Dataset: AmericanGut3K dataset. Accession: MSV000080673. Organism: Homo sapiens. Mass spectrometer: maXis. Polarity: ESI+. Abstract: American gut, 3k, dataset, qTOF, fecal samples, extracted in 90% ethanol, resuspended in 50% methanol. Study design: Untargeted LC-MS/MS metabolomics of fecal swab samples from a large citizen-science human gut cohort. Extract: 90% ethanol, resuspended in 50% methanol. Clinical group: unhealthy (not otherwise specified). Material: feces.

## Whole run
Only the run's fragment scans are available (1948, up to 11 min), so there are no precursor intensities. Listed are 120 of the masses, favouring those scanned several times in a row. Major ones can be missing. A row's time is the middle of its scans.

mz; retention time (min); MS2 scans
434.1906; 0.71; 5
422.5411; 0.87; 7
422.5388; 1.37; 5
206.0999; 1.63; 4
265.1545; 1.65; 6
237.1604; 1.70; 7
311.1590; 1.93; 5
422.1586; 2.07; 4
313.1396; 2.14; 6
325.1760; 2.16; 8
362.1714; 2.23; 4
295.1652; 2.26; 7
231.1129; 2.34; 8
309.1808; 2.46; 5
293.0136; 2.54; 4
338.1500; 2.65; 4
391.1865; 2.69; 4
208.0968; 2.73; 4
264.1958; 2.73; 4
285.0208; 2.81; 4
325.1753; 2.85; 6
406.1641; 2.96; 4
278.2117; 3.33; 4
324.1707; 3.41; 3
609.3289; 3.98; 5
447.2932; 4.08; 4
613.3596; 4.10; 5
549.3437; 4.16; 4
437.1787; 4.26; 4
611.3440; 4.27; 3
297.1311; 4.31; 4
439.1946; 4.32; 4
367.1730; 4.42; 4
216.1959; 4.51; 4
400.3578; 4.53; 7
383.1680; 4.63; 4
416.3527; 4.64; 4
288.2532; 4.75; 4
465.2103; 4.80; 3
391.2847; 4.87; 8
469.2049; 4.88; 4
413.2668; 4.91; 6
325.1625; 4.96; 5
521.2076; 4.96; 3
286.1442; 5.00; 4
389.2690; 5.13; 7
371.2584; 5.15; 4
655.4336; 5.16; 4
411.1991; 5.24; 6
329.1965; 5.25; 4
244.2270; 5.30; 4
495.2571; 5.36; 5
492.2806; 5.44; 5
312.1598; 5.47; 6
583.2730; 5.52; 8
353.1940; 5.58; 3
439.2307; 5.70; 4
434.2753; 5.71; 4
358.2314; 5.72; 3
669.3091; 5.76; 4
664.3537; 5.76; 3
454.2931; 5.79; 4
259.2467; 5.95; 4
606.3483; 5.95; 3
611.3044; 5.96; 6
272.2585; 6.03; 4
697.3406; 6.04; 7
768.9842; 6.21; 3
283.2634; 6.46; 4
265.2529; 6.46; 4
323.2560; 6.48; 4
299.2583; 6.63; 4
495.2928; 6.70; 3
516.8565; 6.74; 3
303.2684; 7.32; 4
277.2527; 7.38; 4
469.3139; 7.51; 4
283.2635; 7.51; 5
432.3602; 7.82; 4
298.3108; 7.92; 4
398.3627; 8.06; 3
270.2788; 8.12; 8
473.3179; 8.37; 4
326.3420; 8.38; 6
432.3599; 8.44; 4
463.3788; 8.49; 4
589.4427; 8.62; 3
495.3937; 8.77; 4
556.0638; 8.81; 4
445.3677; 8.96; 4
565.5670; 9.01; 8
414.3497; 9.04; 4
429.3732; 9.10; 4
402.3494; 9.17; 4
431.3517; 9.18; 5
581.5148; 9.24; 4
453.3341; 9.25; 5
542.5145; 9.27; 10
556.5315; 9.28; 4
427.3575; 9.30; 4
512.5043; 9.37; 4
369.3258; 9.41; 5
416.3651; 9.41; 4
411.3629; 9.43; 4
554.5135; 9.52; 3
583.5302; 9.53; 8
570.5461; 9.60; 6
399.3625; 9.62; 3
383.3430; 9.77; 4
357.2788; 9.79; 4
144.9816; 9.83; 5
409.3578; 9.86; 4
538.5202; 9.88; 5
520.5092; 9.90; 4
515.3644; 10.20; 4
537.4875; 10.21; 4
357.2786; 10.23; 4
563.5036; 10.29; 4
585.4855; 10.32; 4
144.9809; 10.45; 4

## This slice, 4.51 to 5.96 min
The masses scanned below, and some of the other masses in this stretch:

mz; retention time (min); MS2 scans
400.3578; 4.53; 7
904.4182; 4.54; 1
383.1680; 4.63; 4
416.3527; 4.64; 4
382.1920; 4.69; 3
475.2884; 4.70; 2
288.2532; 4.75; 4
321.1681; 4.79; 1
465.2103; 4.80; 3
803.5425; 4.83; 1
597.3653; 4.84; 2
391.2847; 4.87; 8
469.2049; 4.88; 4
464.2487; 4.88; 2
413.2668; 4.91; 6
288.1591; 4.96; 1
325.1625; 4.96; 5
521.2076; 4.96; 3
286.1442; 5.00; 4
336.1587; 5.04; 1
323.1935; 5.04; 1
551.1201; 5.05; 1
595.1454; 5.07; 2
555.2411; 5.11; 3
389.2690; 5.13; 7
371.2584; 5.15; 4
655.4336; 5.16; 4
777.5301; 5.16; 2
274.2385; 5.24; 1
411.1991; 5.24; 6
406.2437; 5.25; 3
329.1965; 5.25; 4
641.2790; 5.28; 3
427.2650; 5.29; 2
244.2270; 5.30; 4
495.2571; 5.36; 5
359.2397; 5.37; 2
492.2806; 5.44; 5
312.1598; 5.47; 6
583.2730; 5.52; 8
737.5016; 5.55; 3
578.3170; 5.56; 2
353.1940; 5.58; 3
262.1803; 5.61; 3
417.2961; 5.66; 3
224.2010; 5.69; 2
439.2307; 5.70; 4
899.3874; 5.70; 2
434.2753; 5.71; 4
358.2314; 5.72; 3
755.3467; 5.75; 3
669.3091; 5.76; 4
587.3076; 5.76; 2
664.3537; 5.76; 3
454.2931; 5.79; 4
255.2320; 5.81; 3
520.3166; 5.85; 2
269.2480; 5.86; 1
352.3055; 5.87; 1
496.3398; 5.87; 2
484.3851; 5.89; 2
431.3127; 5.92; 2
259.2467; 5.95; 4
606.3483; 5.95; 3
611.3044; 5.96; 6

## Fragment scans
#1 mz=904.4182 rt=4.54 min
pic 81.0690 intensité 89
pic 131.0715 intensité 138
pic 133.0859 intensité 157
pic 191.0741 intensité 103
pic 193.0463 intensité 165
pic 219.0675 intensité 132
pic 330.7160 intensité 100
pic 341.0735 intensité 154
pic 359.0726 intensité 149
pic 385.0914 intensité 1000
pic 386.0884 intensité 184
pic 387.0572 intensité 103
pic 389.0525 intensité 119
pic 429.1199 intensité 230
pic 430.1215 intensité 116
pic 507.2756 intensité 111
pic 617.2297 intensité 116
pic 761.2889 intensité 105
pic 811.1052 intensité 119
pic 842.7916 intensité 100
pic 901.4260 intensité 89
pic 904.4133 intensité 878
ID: Tentative composition C42H66NO20+.
Peaks:
904.4133 = precursor
761.2889 = C34H49O19+
617.2297 = C24H41O18+
430.1215 = C29H18O4+•
429.1199 = C22H21O9+
389.0525 = C21H11NO7+•
387.0572 = C15H15O12+
386.0884 = C19H16NO8+
385.0914 = C20H17O8+
341.0735 = C14H15NO9+•
219.0675 = C15H9NO+•
191.0741 = C14H9N+•
133.0859 = C6H13O3+
81.0690 = C6H9+

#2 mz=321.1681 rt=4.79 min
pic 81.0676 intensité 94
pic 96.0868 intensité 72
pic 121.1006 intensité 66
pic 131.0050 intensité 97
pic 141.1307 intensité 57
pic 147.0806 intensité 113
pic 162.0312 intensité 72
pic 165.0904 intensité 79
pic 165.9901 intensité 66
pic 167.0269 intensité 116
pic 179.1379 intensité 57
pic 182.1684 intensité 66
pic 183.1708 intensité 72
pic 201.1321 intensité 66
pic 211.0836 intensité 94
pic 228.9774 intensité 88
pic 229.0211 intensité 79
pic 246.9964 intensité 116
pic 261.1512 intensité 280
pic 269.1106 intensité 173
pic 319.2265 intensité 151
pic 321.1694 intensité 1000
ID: Tentative composition C16H26NaO5+. This scan alone may not settle the call.

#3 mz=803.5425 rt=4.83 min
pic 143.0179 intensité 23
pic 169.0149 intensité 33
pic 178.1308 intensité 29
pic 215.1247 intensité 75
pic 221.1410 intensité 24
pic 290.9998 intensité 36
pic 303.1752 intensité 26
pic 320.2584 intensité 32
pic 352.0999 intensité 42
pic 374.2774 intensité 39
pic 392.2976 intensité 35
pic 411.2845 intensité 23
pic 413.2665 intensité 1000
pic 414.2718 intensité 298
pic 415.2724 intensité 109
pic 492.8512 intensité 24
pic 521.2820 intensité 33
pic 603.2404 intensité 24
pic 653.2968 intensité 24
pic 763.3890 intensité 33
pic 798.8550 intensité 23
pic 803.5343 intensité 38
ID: Composition C48H76NaO8+; not identified further. Class: Steroids and steroid derivatives.
Peaks:
413.2665 = C24H38NaO4+
215.1247 = C9H20NaO4+

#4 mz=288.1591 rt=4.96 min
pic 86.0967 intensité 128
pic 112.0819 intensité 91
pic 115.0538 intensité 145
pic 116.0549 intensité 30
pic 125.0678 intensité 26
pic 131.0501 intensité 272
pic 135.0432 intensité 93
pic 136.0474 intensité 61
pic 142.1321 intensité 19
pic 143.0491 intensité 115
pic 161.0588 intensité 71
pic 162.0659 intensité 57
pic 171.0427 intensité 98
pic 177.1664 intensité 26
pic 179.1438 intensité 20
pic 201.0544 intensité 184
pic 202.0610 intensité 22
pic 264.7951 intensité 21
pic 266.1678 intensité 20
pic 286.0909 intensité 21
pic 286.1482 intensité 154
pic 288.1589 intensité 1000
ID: Likely formula C17H21NO3 ([M+H]+, ion C17H22NO3+). This scan alone may not settle the call.
Peaks:
288.1589 = precursor
201.0544 = C12H9O3+
179.1438 = C12H19O+
143.0491 = C10H7O+
135.0432 = C8H7O2+
131.0501 = C9H7O+
115.0538 = C9H7+
86.0967 = C5H12N+
Structure candidates for C17H21NO3 [M+H]+, most likely first:
Piperanine, O=C(C=CCCc1ccc2c(c1)OCO2)N1CCCCC1, p=0.29
5-(1,3-benzodioxol-5-yl)-1-piperidin-1-ylpent-3-en-1-one, O=C(CC=CCc1ccc2c(c1)OCO2)N1CCCCC1, p=0.08
not listed, p=0.63

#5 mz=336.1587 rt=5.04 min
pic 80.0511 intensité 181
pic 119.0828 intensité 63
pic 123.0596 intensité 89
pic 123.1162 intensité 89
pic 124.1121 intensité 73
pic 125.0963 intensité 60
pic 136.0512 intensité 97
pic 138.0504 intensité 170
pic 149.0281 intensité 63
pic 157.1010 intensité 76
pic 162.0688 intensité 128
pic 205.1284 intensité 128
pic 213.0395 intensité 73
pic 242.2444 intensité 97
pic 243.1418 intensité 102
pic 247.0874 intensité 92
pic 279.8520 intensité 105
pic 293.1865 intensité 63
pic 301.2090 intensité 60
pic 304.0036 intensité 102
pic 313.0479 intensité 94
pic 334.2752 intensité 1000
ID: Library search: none. Formula: undetermined. Low-mass fragments fit 157.1010 C12H13+, 125.0963 C8H13O+, 124.1121 C8H14N+.

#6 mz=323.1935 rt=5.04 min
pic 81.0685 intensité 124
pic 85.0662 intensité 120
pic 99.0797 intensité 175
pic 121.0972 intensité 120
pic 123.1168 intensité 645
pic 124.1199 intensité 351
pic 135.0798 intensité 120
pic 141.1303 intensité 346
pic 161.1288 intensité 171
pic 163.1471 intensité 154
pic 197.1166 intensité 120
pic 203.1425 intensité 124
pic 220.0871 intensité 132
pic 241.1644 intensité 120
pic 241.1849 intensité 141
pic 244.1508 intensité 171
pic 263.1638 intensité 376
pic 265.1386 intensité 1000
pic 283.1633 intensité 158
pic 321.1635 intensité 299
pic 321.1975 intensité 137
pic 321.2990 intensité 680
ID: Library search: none. Formula: undetermined. Low-mass fragments fit 161.1288 C7H17N2O2+, 123.1168 C9H15+, 121.0972 C4H13N2O2+.

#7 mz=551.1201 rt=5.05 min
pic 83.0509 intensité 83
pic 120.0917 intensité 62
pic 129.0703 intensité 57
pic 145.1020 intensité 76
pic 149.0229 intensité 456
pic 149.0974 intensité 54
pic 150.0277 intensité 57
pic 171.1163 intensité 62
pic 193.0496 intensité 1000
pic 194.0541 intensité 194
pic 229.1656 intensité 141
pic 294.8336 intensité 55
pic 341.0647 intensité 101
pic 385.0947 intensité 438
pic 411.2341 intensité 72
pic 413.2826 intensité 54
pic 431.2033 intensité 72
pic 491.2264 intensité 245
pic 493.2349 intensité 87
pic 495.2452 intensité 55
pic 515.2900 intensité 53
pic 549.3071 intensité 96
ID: Tentative composition C28H23O12+. This scan alone may not settle the call.
Peaks:
193.0496 = C10H9O4+
171.1163 = C13H15+
149.0229 = C8H5O3+
145.1020 = C11H13+
129.0703 = C10H9+
Structure candidates for C28H22O12 [M+H]+, most likely first:
O=C(O)c1ccc(C(=O)OCCOC(=O)c2ccc(C(=O)OCCOC(=O)c3ccc(C(=O)O)cc3)cc2)cc1, p=0.19
not listed, p=0.81

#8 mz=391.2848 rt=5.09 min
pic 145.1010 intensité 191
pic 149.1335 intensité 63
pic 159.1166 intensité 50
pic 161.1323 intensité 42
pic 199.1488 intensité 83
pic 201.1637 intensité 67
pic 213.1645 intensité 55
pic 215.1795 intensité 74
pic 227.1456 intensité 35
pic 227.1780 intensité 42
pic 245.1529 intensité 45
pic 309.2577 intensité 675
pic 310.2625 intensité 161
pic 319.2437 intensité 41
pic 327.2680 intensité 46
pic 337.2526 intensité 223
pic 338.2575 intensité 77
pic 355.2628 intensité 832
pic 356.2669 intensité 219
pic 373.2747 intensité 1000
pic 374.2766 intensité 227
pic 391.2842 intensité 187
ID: Putatively 12-Ketolithocholic acid (C24H38O4, [M+H]+): CC(CCC(=O)O)C1CCC2C3CCC4CC(O)CCC4(C)C3CC(=O)C12C. (Steroids and steroid derivatives).
Peaks:
391.2842 = precursor
373.2747 = C24H37O3+
355.2628 = C24H35O2+
337.2526 = C24H33O+
327.2680 = C23H35O+
309.2577 = C23H33+
245.1529 = C16H21O2+
215.1795 = C16H23+
213.1645 = C16H21+
201.1637 = C15H21+
199.1488 = C15H19+
161.1323 = C12H17+
149.1335 = C11H17+
145.1010 = C11H13+

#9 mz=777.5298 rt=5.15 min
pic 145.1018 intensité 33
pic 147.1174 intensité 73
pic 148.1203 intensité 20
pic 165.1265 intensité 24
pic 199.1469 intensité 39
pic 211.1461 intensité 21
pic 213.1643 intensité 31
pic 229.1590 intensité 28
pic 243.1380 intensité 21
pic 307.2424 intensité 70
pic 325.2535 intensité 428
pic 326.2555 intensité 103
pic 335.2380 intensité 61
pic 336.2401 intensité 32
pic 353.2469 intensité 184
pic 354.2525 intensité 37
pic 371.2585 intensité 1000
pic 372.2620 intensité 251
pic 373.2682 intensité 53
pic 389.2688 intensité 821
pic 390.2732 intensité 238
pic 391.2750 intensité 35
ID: Composition C48H73O8+; not identified further. Class: Steroids and steroid derivatives.
Peaks:
389.2688 = C24H37O4+
371.2585 = C24H35O3+
353.2469 = C24H33O2+
335.2380 = C24H31O+
325.2535 = C23H33O+
307.2424 = C23H31+
147.1174 = C11H15+

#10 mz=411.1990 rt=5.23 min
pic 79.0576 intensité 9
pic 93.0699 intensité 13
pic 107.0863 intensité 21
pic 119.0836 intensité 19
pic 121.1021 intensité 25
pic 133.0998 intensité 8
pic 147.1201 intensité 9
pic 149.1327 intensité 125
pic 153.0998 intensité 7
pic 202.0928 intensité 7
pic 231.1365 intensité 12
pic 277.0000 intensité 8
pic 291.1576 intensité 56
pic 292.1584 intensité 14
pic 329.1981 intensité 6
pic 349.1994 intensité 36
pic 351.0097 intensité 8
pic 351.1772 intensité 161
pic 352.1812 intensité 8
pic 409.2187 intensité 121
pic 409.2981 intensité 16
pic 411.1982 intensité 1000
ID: Likely formula C19H32O8 ([M+Na]+, ion C19H32NaO8+). Class: Carboxylic acids and derivatives.
Peaks:
411.1982 = precursor
351.1772 = C17H28NaO6+
349.1994 = C18H30NaO5+
291.1576 = C15H24NaO4+
231.1365 = C13H20NaO2+
149.1327 = C11H17+
121.1021 = C9H13+
107.0863 = C8H11+
93.0699 = C7H9+

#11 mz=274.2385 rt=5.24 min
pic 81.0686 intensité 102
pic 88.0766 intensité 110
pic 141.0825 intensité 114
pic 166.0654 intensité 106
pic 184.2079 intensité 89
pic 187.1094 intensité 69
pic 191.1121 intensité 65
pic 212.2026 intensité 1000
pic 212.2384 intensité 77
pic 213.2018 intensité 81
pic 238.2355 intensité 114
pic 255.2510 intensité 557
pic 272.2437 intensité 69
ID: Tentative composition C15H32NO3+. This scan alone may not settle the call.

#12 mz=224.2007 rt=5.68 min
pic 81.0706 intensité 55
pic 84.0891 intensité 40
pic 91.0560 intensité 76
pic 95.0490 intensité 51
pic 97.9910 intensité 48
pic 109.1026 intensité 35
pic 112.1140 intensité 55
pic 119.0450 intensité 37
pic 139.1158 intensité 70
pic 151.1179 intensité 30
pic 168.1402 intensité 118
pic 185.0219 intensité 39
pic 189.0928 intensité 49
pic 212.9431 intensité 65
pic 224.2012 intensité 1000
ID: Tentative composition C14H26NO+. Another ion of the same compound would help confirm this.

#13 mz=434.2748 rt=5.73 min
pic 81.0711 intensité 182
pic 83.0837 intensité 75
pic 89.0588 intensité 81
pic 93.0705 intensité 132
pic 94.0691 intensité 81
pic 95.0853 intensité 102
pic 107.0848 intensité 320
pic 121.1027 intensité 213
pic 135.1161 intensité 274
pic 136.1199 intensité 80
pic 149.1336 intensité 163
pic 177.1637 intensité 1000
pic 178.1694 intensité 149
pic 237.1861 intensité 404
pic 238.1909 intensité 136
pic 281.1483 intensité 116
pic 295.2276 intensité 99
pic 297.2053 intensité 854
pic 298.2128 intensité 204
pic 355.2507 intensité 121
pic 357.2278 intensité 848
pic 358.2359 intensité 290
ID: Likely formula C21H36O8 ([M+NH4]+, ion C21H40NO8+). Class: Carboxylic acids and derivatives.
Peaks:
357.2278 = C19H33O6+
295.2276 = C18H31O3+
237.1861 = C15H25O2+
177.1637 = C13H21+
149.1336 = C11H17+
135.1161 = C10H15+
107.0848 = C8H11+
95.0853 = C7H11+
93.0705 = C7H9+
89.0588 = C4H9O2+
Structure candidates for C21H36O8 [M+NH4]+, most likely first:
[7-acetyloxy-4,4-bis(3-acetyloxypropyl)heptyl] acetate, CC(=O)OCCCC(CCCOC(C)=O)(CCCOC(C)=O)CCCOC(C)=O, p=0.07
[(2S,3S,4R)-2,3,4-triacetyloxytridecyl] acetate, CCCCCCCCCC(OC(C)=O)C(OC(C)=O)C(COC(C)=O)OC(C)=O, p=0.05
not listed, p=0.88

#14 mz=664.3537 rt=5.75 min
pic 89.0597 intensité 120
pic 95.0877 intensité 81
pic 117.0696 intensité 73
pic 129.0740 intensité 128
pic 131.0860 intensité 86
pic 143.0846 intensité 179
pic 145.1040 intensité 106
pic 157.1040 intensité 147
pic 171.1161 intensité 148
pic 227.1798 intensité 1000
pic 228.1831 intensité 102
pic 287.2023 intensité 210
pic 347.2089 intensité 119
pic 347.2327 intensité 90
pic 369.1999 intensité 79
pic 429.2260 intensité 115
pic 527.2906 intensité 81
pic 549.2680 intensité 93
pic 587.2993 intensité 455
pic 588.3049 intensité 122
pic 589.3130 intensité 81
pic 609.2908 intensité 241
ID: Tentative composition C31H54NO14+. Another ion of the same compound would help confirm this.

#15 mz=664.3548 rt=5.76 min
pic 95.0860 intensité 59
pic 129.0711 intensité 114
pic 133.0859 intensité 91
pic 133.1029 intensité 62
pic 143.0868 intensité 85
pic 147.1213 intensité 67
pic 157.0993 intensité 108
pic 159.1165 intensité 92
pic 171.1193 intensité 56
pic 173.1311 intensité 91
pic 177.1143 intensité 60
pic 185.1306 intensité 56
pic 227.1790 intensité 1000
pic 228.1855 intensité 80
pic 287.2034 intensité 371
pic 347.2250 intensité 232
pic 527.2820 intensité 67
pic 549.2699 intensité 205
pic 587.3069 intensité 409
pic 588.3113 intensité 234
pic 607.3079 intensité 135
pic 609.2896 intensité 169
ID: Tentative composition C31H54NO14+. Another ion of the same compound would help confirm this.
Peaks:
587.3069 = C29H47O12+
549.2699 = C29H41O10+
347.2250 = C24H29NO+•
227.1790 = C17H23+
159.1165 = C12H15+
133.0859 = C6H13O3+
95.0860 = C7H11+

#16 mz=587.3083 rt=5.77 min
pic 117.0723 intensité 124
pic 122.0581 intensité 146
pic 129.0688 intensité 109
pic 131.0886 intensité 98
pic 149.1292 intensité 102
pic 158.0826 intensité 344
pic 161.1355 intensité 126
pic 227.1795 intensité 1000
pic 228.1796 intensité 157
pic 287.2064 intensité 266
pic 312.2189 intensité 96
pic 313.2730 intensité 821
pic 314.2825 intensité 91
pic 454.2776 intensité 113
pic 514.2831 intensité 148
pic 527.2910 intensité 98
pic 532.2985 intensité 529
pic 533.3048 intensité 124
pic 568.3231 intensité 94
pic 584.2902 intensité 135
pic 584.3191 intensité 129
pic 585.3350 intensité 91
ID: Tentative composition C29H47O12+. This scan alone may not settle the call.

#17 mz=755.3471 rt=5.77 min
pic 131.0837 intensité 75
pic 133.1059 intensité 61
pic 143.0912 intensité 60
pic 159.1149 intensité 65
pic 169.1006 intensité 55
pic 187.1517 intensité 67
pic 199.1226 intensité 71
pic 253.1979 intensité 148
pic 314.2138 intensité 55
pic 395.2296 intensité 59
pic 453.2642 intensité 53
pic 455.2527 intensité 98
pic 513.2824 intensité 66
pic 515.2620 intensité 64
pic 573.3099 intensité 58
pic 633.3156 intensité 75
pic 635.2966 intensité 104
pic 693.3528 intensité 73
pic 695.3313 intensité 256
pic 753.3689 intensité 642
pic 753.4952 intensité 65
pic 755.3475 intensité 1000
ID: Tentative composition C35H56NaO16+. Another ion of the same compound would help confirm this.

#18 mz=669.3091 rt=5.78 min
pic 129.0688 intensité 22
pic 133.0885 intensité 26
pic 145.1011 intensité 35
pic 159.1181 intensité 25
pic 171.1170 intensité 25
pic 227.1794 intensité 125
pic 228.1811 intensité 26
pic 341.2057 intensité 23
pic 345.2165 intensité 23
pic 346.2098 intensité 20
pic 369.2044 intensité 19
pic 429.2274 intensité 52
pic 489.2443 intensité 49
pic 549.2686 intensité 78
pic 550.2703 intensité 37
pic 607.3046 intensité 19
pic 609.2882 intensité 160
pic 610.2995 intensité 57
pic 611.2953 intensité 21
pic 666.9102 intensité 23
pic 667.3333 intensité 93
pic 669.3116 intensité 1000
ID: Tentative composition C31H50NaO14+.
Peaks:
669.3116 = precursor
610.2995 = C31H46O12+•
609.2882 = C29H46NaO12+
369.2044 = C21H30NaO4+
227.1794 = C17H23+
171.1170 = C13H15+
145.1011 = C11H13+

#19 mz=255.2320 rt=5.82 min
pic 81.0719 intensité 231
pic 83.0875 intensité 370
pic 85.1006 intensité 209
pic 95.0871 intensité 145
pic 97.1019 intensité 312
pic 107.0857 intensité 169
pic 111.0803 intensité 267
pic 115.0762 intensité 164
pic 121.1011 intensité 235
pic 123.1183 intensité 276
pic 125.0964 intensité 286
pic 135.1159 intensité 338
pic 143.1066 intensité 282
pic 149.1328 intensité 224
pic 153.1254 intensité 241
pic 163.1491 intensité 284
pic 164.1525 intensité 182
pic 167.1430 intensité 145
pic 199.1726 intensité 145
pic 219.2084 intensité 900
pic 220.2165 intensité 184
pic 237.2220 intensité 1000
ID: Composition C16H31O2+; not identified further. This scan alone may not settle the call.

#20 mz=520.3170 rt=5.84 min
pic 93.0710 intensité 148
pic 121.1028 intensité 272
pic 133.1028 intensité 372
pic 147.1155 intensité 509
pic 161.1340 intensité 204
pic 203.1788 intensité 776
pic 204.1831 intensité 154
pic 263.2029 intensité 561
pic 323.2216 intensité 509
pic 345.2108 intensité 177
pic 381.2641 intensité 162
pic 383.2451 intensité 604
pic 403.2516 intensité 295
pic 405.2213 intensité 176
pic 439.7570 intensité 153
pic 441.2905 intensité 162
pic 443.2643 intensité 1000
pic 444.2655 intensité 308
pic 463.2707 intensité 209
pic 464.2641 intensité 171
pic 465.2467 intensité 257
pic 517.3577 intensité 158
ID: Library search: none. Formula: undetermined.

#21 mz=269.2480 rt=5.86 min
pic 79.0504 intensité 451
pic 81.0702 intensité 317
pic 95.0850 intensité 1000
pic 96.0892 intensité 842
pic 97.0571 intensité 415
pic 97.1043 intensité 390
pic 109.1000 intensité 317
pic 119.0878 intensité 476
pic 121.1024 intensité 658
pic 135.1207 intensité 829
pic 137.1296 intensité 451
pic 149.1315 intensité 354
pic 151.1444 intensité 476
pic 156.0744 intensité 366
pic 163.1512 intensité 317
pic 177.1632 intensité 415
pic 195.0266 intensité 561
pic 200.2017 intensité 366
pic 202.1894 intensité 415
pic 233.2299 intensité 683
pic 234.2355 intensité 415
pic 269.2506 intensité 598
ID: Tentative composition C17H33O2+.

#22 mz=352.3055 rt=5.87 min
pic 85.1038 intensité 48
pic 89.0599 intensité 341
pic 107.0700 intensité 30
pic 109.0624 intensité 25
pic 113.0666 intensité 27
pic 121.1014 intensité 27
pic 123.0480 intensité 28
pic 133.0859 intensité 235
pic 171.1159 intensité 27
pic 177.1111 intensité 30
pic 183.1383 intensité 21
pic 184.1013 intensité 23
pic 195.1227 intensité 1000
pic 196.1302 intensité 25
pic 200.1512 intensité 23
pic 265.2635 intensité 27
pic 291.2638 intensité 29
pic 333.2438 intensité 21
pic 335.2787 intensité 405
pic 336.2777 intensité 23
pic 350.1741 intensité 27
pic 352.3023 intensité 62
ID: Likely formula C18H38O5 ([M+NH4]+, ion C18H42NO5+). Class: Organooxygen compounds.
Peaks:
352.3023 = precursor
335.2787 = C18H39O5+
195.1227 = C8H19O5+
Structure candidates for C18H38O5 [M+NH4]+, most likely first:
2-[2-[2-(2-decoxyethoxy)ethoxy]ethoxy]ethanol, CCCCCCCCCCOCCOCCOCCOCCO, p=0.37
2-[2-[2-[2-(8-methylnonoxy)ethoxy]ethoxy]ethoxy]ethanol, CC(C)CCCCCCCOCCOCCOCCOCCO, p=0.05
not listed, p=0.58

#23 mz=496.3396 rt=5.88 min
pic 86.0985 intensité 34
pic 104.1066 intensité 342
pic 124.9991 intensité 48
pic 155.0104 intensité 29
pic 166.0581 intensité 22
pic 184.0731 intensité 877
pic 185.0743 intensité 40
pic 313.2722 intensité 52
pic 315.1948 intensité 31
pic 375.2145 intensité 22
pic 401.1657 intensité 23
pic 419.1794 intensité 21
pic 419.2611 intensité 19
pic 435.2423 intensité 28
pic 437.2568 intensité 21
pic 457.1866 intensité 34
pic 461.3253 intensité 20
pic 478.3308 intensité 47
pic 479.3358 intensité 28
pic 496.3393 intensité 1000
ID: lysophosphatidylcholine; LPC 16:0; C24H50NO7P; [M+H]+. The spectrum gives chain length, not branching or attachment site.
Peaks:
496.3393 = precursor
478.3308 = C24H49NO6P+
184.0731 = C5H15NO4P+
124.9991 = C2H6O4P+
104.1066 = C5H14NO+

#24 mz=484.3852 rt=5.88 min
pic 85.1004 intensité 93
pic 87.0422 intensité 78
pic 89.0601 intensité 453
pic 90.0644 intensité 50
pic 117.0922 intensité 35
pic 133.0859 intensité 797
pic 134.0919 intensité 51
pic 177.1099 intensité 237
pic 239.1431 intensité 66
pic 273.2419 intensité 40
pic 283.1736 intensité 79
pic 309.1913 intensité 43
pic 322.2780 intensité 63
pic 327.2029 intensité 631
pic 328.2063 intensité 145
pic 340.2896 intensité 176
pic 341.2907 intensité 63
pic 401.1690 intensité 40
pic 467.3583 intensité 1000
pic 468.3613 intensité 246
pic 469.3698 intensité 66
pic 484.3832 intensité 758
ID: Tentative composition C24H54NO8+. This scan alone may not settle the call.
Peaks:
484.3832 = precursor
467.3583 = C24H51O8+
133.0859 = C6H13O3+
89.0601 = C4H9O2+
85.1004 = C6H13+
Structure candidates for C24H50O8 [M+NH4]+, most likely first:
CCCCCCCCCCOCCOCCOCCOCCOCCOCCOCCO, p=0.24
not listed, p=0.76

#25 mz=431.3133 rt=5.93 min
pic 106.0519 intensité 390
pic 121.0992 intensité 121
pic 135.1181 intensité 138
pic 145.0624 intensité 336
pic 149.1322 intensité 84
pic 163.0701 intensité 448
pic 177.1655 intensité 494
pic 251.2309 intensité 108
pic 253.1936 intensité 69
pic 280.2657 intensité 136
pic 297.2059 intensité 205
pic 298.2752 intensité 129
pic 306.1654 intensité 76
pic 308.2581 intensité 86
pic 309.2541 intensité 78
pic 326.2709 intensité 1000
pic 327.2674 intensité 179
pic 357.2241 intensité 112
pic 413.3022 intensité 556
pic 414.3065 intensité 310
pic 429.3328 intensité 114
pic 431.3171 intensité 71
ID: Tentative composition C22H43N2O6+. This scan alone may not settle the call.

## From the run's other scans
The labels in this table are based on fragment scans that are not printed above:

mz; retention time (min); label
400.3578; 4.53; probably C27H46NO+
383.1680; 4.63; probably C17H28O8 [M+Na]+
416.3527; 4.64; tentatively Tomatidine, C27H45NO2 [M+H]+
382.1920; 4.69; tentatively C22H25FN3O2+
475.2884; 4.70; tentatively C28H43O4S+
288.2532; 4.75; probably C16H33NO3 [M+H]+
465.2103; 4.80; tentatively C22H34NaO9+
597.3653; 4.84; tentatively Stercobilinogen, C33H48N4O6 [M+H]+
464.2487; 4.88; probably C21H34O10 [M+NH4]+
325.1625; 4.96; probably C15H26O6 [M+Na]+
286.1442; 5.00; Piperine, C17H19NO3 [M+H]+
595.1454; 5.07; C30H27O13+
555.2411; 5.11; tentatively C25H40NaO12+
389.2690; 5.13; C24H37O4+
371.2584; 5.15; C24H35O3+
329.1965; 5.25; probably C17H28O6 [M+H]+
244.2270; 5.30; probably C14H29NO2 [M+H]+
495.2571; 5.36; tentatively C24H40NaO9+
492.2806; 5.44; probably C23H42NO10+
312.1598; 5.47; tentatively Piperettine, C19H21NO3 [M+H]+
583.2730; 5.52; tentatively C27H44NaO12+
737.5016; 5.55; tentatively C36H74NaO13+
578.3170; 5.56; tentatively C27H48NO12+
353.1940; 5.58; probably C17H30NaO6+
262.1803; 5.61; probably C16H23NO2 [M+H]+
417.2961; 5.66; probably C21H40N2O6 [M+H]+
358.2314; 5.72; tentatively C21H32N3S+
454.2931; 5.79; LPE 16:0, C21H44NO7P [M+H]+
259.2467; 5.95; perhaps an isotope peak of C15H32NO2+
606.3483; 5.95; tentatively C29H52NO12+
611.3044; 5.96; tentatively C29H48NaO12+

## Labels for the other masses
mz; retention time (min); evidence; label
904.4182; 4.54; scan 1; tentatively C42H66NO20+
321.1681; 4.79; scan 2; tentatively C16H26NaO5+
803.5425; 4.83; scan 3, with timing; probably [2M+Na]+ of the molecule that gives 391.2847 (putatively 12-Ketolithocholic acid)
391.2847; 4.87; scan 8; putatively 12-Ketolithocholic acid, C24H38O4 [M+H]+
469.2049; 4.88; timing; probably [M+Na]+ of the molecule that gives 464.2487 (C21H34O10)
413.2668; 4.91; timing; probably [M+Na]+ of the molecule that gives 391.2847 (putatively 12-Ketolithocholic acid)
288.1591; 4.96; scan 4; probably C17H21NO3 [M+H]+
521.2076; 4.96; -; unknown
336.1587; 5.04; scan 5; unknown
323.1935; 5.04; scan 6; unknown
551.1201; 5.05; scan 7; tentatively C28H23O12+
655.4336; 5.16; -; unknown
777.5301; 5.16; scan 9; C48H73O8+
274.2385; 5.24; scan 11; tentatively C15H32NO3+
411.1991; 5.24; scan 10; probably C19H32O8 [M+Na]+
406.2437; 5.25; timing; probably [M+NH4]+ of the molecule that gives 411.1991 (C19H32O8)
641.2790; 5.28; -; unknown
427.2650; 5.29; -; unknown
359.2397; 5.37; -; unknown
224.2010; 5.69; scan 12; tentatively C14H26NO+
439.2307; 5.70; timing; probably [M+Na]+ of the molecule that gives 434.2753 (C21H36O8)
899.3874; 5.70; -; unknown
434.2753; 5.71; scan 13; probably C21H36O8 [M+NH4]+
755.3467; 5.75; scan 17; tentatively C35H56NaO16+
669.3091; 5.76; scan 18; tentatively C31H50NaO14+
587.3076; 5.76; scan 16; tentatively C29H47O12+
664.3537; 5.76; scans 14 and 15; tentatively C31H54NO14+
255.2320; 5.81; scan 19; probably C16H31O2+
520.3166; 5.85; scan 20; unknown
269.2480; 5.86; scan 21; tentatively C17H33O2+
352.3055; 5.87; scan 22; probably C18H38O5 [M+NH4]+
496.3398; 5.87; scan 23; LPC 16:0, C24H50NO7P [M+H]+
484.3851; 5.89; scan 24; tentatively C24H54NO8+
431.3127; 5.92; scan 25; tentatively C22H43N2O6+

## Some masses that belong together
- At 4.87 min, 3 masses probably come from one molecule, putatively 12-Ketolithocholic acid (C24H38O4): 391.2847 [M+H]+, 413.2668 [M+Na]+ and 803.5425 [2M+Na]+.
- At 4.88 min, 2 masses probably come from one molecule, C21H34O10: 464.2487 [M+NH4]+ and 469.2049 [M+Na]+.
- At 5.24 min, 2 masses probably come from one molecule, C19H32O8: 411.1991 [M+Na]+ and 406.2437 [M+NH4]+.
- At 5.71 min, 2 masses probably come from one molecule, C21H36O8: 434.2753 [M+NH4]+ and 439.2307 [M+Na]+.